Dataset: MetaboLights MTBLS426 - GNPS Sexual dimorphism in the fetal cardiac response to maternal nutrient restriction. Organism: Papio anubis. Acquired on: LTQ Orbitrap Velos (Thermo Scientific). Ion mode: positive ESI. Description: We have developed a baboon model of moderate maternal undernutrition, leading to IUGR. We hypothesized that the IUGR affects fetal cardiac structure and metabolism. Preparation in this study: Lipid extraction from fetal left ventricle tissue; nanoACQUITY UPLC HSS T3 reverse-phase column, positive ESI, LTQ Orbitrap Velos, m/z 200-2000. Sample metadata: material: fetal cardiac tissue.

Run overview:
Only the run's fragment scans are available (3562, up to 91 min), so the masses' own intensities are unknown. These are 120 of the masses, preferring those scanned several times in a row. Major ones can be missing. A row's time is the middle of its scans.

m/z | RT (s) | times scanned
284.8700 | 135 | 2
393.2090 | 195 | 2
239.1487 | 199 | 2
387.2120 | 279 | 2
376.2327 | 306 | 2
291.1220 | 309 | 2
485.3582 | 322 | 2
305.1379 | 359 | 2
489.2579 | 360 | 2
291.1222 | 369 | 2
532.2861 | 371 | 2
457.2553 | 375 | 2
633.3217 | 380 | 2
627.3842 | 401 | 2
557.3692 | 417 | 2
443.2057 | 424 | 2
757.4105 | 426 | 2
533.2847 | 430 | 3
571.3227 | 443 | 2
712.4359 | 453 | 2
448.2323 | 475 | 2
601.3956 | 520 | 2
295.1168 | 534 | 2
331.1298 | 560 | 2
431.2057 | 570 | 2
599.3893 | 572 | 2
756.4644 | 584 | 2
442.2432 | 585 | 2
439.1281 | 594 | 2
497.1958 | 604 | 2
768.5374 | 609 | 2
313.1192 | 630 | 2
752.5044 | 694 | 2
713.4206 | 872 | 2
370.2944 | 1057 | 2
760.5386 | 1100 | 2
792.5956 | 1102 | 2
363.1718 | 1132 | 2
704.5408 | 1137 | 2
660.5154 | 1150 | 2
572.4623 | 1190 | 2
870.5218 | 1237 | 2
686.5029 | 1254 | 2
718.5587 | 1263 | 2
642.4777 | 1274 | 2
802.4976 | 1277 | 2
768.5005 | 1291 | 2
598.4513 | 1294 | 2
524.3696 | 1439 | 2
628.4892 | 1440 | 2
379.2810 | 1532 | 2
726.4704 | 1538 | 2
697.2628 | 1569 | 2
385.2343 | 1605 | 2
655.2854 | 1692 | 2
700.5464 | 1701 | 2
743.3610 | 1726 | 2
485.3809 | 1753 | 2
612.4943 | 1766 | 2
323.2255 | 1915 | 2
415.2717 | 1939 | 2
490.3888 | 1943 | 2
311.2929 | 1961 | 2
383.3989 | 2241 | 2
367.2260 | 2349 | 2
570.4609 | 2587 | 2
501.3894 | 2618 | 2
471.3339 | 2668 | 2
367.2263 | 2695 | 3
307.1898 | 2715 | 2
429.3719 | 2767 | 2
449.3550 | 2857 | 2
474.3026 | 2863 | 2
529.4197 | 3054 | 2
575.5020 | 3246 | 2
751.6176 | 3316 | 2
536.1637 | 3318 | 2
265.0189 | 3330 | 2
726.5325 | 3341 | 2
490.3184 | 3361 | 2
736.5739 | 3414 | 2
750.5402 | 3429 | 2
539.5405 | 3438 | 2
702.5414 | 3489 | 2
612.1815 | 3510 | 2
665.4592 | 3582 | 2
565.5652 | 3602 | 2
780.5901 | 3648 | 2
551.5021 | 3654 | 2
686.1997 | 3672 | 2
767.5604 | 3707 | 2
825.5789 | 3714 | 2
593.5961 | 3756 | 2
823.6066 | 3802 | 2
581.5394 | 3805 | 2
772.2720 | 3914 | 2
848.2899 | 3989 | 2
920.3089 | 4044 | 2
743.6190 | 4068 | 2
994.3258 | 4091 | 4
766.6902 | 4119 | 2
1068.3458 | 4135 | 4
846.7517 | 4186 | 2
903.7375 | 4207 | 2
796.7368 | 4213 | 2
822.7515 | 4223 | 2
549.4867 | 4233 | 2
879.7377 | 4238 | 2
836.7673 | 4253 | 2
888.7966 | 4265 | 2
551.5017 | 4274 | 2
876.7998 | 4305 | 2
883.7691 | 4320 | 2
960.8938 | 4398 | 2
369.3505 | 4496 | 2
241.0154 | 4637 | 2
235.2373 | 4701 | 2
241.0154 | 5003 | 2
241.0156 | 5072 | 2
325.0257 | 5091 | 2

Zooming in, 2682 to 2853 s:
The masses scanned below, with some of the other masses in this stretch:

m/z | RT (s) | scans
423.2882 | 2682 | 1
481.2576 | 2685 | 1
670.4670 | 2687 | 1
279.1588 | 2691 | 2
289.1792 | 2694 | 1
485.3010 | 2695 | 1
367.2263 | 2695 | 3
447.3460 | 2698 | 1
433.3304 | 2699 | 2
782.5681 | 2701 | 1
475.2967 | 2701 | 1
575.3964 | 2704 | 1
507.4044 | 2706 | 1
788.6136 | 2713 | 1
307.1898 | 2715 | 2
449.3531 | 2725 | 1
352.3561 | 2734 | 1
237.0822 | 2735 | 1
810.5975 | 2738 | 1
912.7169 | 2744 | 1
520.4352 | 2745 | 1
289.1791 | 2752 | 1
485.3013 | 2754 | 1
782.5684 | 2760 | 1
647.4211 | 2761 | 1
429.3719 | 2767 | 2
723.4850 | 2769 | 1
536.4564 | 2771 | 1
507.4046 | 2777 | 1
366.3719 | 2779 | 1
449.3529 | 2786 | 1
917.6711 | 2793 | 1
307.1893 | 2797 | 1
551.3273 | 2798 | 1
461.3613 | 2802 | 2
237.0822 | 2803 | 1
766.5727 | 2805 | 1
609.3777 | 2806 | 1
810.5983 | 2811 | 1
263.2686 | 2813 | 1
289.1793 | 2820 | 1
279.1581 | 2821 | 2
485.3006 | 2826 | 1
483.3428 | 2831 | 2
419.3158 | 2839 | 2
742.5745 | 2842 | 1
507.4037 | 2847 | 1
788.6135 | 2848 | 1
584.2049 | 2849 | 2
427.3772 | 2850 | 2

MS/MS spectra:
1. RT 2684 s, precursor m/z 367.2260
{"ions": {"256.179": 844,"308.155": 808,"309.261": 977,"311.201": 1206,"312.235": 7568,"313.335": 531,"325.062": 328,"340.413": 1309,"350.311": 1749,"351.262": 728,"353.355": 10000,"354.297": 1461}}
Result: The ion is C24H31O3+. A better scan would help confirm this. Some main peaks are unassigned, so the spectrum may be mixed.

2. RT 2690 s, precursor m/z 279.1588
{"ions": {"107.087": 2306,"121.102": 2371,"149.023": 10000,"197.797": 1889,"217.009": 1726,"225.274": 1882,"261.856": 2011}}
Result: Likely formula C16H22O4 ([M+H]+, ion C16H23O4+). Estimated probability 0.96. Class: Benzene and substituted derivatives.
Assigned peaks:
- 149.023 C8H5O3+
- 121.102 C9H13+

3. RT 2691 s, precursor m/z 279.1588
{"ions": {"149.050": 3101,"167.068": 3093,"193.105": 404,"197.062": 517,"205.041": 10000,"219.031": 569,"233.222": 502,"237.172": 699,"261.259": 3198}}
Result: The ion is C16H23O4+. A better scan would help confirm this. Some main peaks are unassigned, so the spectrum may be mixed.

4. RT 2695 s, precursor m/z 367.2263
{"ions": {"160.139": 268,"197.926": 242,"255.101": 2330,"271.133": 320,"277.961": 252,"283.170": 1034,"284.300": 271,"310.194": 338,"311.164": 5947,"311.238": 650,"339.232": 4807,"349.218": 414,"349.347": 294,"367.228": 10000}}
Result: The ion is C24H31O3+. Estimated probability 0.99.
Assigned peaks:
- 367.228 C24H31O3+ (precursor)
- 339.232 C23H31O2+ loss of CO
- 311.164 C20H23O3+ loss of C4H8
- 283.170 C19H23O2+ loss of C5H8O
- 271.133 C17H19O3+ loss of C7H12
- 255.101 C16H15O3+

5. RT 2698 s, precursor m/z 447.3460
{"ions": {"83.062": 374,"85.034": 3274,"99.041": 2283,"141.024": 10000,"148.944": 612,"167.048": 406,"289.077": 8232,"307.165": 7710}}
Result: Ion formula probably C28H47O4+. A better scan would help confirm this. Some main peaks are unassigned, so the spectrum may be mixed.

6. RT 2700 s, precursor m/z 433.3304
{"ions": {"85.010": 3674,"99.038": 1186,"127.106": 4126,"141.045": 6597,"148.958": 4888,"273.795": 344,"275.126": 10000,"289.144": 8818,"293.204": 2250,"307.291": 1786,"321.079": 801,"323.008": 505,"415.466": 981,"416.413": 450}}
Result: Ion formula probably C27H45O4+. A better scan would help confirm this. Some main peaks are unassigned, so the spectrum may be mixed.

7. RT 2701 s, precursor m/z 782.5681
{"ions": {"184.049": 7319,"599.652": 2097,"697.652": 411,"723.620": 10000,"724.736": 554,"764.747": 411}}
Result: Ion formula probably C44H81NO8P+. Some main peaks are unassigned, so the spectrum may be mixed.

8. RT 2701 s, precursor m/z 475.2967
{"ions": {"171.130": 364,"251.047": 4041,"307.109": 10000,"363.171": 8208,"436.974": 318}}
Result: Likely formula C28H43O4P ([M+H]+, ion C28H44O4P+). Estimated probability 0.97. Class: Organic phosphoric acids and derivatives.
Assigned peaks:
- 363.171 C20H28O4P+
- 307.109 C16H20O4P+
- 251.047 C12H12O4P+
Candidates for C28H43O4P [M+H]+, with the chance of each:
- bis(2,4-ditert-butylphenyl) hydrogen phosphate, CC(C)(C)c1ccc(OP(=O)(O)Oc2ccc(C(C)(C)C)cc2C(C)(C)C)c(C(C)(C)C)c1 (35%)
- none of these (65%)

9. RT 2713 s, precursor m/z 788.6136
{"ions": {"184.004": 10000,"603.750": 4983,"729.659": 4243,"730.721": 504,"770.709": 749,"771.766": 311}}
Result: Ion formula probably C44H87NO8P+.

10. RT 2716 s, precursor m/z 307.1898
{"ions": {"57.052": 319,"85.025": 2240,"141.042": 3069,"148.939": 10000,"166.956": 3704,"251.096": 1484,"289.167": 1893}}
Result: Ion formula probably C18H27O4+. A better scan would help confirm this. Some main peaks are unassigned, so the spectrum may be mixed.

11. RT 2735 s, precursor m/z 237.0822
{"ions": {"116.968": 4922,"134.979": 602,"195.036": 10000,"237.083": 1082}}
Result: Reads as inorganic or metal-containing ion. Estimated probability 0.93.

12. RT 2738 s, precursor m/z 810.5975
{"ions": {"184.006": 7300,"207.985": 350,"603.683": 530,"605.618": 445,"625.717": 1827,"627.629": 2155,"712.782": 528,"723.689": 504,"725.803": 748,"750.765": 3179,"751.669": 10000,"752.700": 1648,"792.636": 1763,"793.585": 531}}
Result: Ion formula probably C46H85NO8P+. Some main peaks are unassigned, so the spectrum may be mixed.

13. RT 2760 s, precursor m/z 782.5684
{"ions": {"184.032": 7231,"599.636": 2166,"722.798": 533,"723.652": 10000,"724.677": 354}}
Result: Ion formula probably C44H81NO8P+. Some main peaks are unassigned, so the spectrum may be mixed.

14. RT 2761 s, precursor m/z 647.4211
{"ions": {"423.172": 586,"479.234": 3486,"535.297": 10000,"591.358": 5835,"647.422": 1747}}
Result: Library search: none. Candidate ion formulas, none certain: C30H63O14+ 0.61. Top candidate: [M+H]+ of C30H62O14. Assuming C30H63O14+: assigned ions: 591.358 C26H55O14+, 535.297 C22H47O14+, 479.234 C18H39O14+, 423.172 C14H31O14+. Precursor loses C4H8 to 591.358.

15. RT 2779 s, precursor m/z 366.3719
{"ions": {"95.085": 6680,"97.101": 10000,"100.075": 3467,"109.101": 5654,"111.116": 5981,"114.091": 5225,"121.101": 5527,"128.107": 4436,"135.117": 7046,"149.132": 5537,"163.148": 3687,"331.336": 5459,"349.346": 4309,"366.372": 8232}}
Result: Likely formula C24H47NO ([M+H]+, ion C24H48NO+). Estimated probability 0.97. Class: Fatty Acyls.
Assigned peaks:
- 366.372 C24H48NO+ (precursor)
- 349.346 C24H45O+ loss of NH3
- 331.336 C24H43+ loss of H2O + NH3
- 163.148 C12H19+
- 149.132 C11H17+
- 135.117 C10H15+
- 128.107 C7H14NO+
- 121.101 C9H13+
- 114.091 C6H12NO+
- 111.116 C8H15+
- 109.101 C8H13+
- 100.075 C5H10NO+
- 97.101 C7H13+
- 95.085 C7H11+

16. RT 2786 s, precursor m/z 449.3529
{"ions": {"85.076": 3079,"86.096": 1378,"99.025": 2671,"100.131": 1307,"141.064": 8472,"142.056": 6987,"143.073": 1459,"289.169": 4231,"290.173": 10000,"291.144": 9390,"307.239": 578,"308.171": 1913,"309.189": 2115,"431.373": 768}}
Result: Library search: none. Formula: undetermined. Low-mass fragments fit 86.096 C5H12N+, 85.076 C4H9N2+.

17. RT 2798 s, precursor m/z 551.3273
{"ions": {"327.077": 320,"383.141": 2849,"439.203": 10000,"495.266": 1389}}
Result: Tentatively bis(2,4-ditert-butylphenyl) phenyl phosphate, CC(C)(C)c1ccc(OP(=O)(Oc2ccccc2)Oc2ccc(C(C)(C)C)cc2C(C)(C)C)c(C(C)(C)C)c1 or a related isomer (C34H47O4P, [M+H]+). Estimated probability 0.52. Class: Organic phosphoric acids and derivatives.
Assigned peaks:
- 495.266 C30H40O4P+ loss of C4H8
- 439.203 C26H32O4P+
- 383.141 C22H24O4P+
Candidates for C34H47O4P [M+H]+, with the chance of each:
- bis(2,4-ditert-butylphenyl) phenyl phosphate, CC(C)(C)c1ccc(OP(=O)(Oc2ccccc2)Oc2ccc(C(C)(C)C)cc2C(C)(C)C)c(C(C)(C)C)c1 (34%)
- none of these (66%)

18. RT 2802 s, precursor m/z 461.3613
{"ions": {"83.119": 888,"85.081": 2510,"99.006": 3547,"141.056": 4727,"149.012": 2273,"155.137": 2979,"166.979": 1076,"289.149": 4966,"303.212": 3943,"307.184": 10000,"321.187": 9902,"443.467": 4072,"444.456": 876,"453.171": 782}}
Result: Ion formula probably C29H49O4+. A better scan would help confirm this. Some main peaks are unassigned, so the spectrum may be mixed.

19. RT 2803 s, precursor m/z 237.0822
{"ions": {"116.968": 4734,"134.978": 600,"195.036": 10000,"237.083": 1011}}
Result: Reads as inorganic or metal-containing ion. Estimated probability 0.93.

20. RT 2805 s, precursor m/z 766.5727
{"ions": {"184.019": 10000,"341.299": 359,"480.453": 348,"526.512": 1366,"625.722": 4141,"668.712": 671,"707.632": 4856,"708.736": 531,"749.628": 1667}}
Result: Ion formula probably C44H81NO7P+. Some main peaks are unassigned, so the spectrum may be mixed.

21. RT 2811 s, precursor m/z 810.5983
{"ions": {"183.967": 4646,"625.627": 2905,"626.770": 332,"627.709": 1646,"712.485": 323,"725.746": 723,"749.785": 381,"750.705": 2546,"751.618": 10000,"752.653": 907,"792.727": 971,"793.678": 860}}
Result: Ion formula probably C46H85NO8P+. Some main peaks are unassigned, so the spectrum may be mixed.

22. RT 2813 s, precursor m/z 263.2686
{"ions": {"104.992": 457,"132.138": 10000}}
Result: Ion formula probably C14H35N2O2+. Estimated probability 0.74.
Assigned peaks:
- 132.138 C7H18NO+

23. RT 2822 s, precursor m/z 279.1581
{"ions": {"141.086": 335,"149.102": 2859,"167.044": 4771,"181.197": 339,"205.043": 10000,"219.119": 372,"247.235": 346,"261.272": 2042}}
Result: The ion is C16H23O4+. A better scan would help confirm this. Some main peaks are unassigned, so the spectrum may be mixed.

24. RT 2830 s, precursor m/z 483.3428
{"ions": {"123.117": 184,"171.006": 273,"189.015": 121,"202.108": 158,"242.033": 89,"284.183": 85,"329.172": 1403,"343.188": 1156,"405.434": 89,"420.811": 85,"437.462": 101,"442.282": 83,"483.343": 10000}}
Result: Likely formula C29H48O4 ([M+Na]+, ion C29H48NaO4+). Estimated probability 0.96. Class: Benzene and substituted derivatives.
Assigned peaks:
- 483.343 C29H48NaO4+ (precursor)
- 343.188 C19H28NaO4+
- 329.172 C18H26NaO4+
- 189.015 C8H6NaO4+
- 123.117 C9H15+
Candidates for C29H48O4 [M+Na]+, with the chance of each:
- 1-O-decyl 2-O-undecyl benzene-1,2-dicarboxylate, CCCCCCCCCCCOC(=O)c1ccccc1C(=O)OCCCCCCCCCC (27%)
- 1-O-decyl 2-O-(9-methyldecyl) benzene-1,2-dicarboxylate, CCCCCCCCCCOC(=O)c1ccccc1C(=O)OCCCCCCCCC(C)C (10%)
- CC(C)CCCCCCCCOC(=O)c1ccccc1C(=O)OCCCCCCCC(C)C (7%)
- 2-O-(8-methylnonyl) 1-O-undecyl benzene-1,2-dicarboxylate, CCCCCCCCCCCOC(=O)c1ccccc1C(=O)OCCCCCCCC(C)C (5%)
- none of these (51%)

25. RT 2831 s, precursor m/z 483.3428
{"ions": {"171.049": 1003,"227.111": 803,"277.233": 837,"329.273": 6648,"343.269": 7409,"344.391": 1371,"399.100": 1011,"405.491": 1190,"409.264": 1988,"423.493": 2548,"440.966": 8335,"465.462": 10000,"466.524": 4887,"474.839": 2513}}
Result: The ion is C29H48NaO4+. A better scan would help confirm this.

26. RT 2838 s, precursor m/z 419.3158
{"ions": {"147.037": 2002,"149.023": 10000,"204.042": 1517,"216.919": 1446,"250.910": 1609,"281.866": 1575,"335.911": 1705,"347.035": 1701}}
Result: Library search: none. Candidate ion formulas, none certain: C26H43O4+ 0.12.

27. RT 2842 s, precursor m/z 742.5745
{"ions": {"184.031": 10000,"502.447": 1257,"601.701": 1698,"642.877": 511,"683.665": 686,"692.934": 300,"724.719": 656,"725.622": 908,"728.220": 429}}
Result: Tentatively the lipid PC O-34:3 (C42H80NO7P, [M+H]+). Estimated probability 0.58.

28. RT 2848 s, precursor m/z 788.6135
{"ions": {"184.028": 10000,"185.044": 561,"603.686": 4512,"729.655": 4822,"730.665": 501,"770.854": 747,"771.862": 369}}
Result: Ion formula probably C44H87NO8P+. Estimated probability 0.59.
Assigned peaks:
- 185.044 C8H9O5+
- 184.028 C8H9O3P+•

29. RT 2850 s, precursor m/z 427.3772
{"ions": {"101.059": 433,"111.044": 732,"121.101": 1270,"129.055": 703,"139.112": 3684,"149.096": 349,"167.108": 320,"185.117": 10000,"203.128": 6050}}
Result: Likely formula C26H50O4 ([M+H]+, ion C26H51O4+). Estimated probability 0.99. Class: Fatty Acyls.
Assigned peaks:
- 203.128 C10H19O4+
- 185.117 C10H17O3+
- 139.112 C9H15O+
- 129.055 C6H9O3+
- 121.101 C9H13+
- 111.044 C6H7O2+
- 101.059 C5H9O2+
Candidates for C26H50O4 [M+H]+, with the chance of each:
- bis (2ethylhexyl) sebacate, CCCCC(CC)COC(=O)CCCCCCCCC(=O)OCC(CC)CCCC (22%)
- Dioctyl sebacate, CCCCCCCCOC(=O)CCCCCCCCC(=O)OCCCCCCCC (9%)
- none of these (69%)

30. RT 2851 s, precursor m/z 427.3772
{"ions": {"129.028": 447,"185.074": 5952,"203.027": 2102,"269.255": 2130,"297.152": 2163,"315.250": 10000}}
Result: The ion is C26H51O4+. A better scan would help confirm this. Some main peaks are unassigned, so the spectrum may be mixed.

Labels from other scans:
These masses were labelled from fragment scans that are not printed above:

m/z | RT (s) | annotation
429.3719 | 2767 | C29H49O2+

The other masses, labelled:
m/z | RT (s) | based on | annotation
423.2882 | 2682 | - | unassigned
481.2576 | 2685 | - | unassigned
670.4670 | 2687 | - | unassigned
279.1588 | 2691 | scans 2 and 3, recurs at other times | probably C16H22O4 [M+H]+ (perhaps background, or a peak's tail)
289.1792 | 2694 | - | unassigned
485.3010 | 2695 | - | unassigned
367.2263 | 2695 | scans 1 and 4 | probably C24H31O3+ (the spectrum may be mixed)
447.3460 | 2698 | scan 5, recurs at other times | tentatively C28H47O4+ (the spectrum may be mixed) (perhaps background, or a peak's tail)
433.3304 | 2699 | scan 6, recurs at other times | tentatively C27H45O4+ (the spectrum may be mixed) (perhaps background, or a peak's tail)
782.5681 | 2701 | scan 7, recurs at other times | tentatively C44H81NO8P+ (the spectrum may be mixed) (perhaps background, or a peak's tail)
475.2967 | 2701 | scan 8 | probably C28H43O4P [M+H]+
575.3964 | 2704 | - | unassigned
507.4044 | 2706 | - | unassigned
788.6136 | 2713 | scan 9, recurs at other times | tentatively C44H87NO8P+ (perhaps background, or a peak's tail)
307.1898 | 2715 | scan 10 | tentatively C18H27O4+ (the spectrum may be mixed)
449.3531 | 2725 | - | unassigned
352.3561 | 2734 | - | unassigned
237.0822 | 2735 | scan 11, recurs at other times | probably an inorganic or metal-containing ion (perhaps background, or a peak's tail)
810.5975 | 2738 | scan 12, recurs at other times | tentatively C46H85NO8P+ (the spectrum may be mixed) (perhaps background, or a peak's tail)
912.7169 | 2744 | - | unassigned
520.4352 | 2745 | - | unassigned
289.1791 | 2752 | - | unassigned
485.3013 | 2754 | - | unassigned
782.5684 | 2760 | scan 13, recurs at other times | tentatively C44H81NO8P+ (the spectrum may be mixed) (perhaps background, or a peak's tail)
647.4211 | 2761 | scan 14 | unassigned
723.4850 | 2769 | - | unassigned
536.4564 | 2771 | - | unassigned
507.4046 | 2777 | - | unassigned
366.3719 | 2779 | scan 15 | probably C24H47NO [M+H]+
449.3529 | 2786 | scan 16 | unassigned
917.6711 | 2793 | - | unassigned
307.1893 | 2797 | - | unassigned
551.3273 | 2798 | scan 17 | tentatively bis(2,4-ditert-butylphenyl) phenyl phosphate or an isomer, C34H47O4P [M+H]+, usually a lab contaminant
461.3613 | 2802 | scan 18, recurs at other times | tentatively C29H49O4+ (the spectrum may be mixed) (perhaps background, or a peak's tail)
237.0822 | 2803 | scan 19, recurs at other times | probably an inorganic or metal-containing ion (perhaps background, or a peak's tail)
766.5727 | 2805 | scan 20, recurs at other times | tentatively C44H81NO7P+ (the spectrum may be mixed) (perhaps background, or a peak's tail)
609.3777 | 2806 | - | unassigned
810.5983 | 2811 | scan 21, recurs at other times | tentatively C46H85NO8P+ (the spectrum may be mixed) (perhaps background, or a peak's tail)
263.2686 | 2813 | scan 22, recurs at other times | tentatively C14H35N2O2+ (perhaps background, or a peak's tail)
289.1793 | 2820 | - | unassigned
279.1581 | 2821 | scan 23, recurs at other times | probably C16H23O4+ (the spectrum may be mixed) (perhaps background, or a peak's tail)
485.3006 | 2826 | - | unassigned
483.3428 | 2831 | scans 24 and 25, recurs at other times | probably C29H48O4 [M+Na]+ (perhaps background, or a peak's tail)
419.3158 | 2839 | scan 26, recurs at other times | unassigned (perhaps background, or a peak's tail)
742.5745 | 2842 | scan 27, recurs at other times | tentatively PC O-34:3, C42H80NO7P [M+H]+ (perhaps background, or a peak's tail)
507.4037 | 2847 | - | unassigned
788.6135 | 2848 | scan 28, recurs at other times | tentatively C44H87NO8P+ (perhaps background, or a peak's tail)
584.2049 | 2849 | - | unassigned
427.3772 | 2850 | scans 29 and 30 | probably C26H50O4 [M+H]+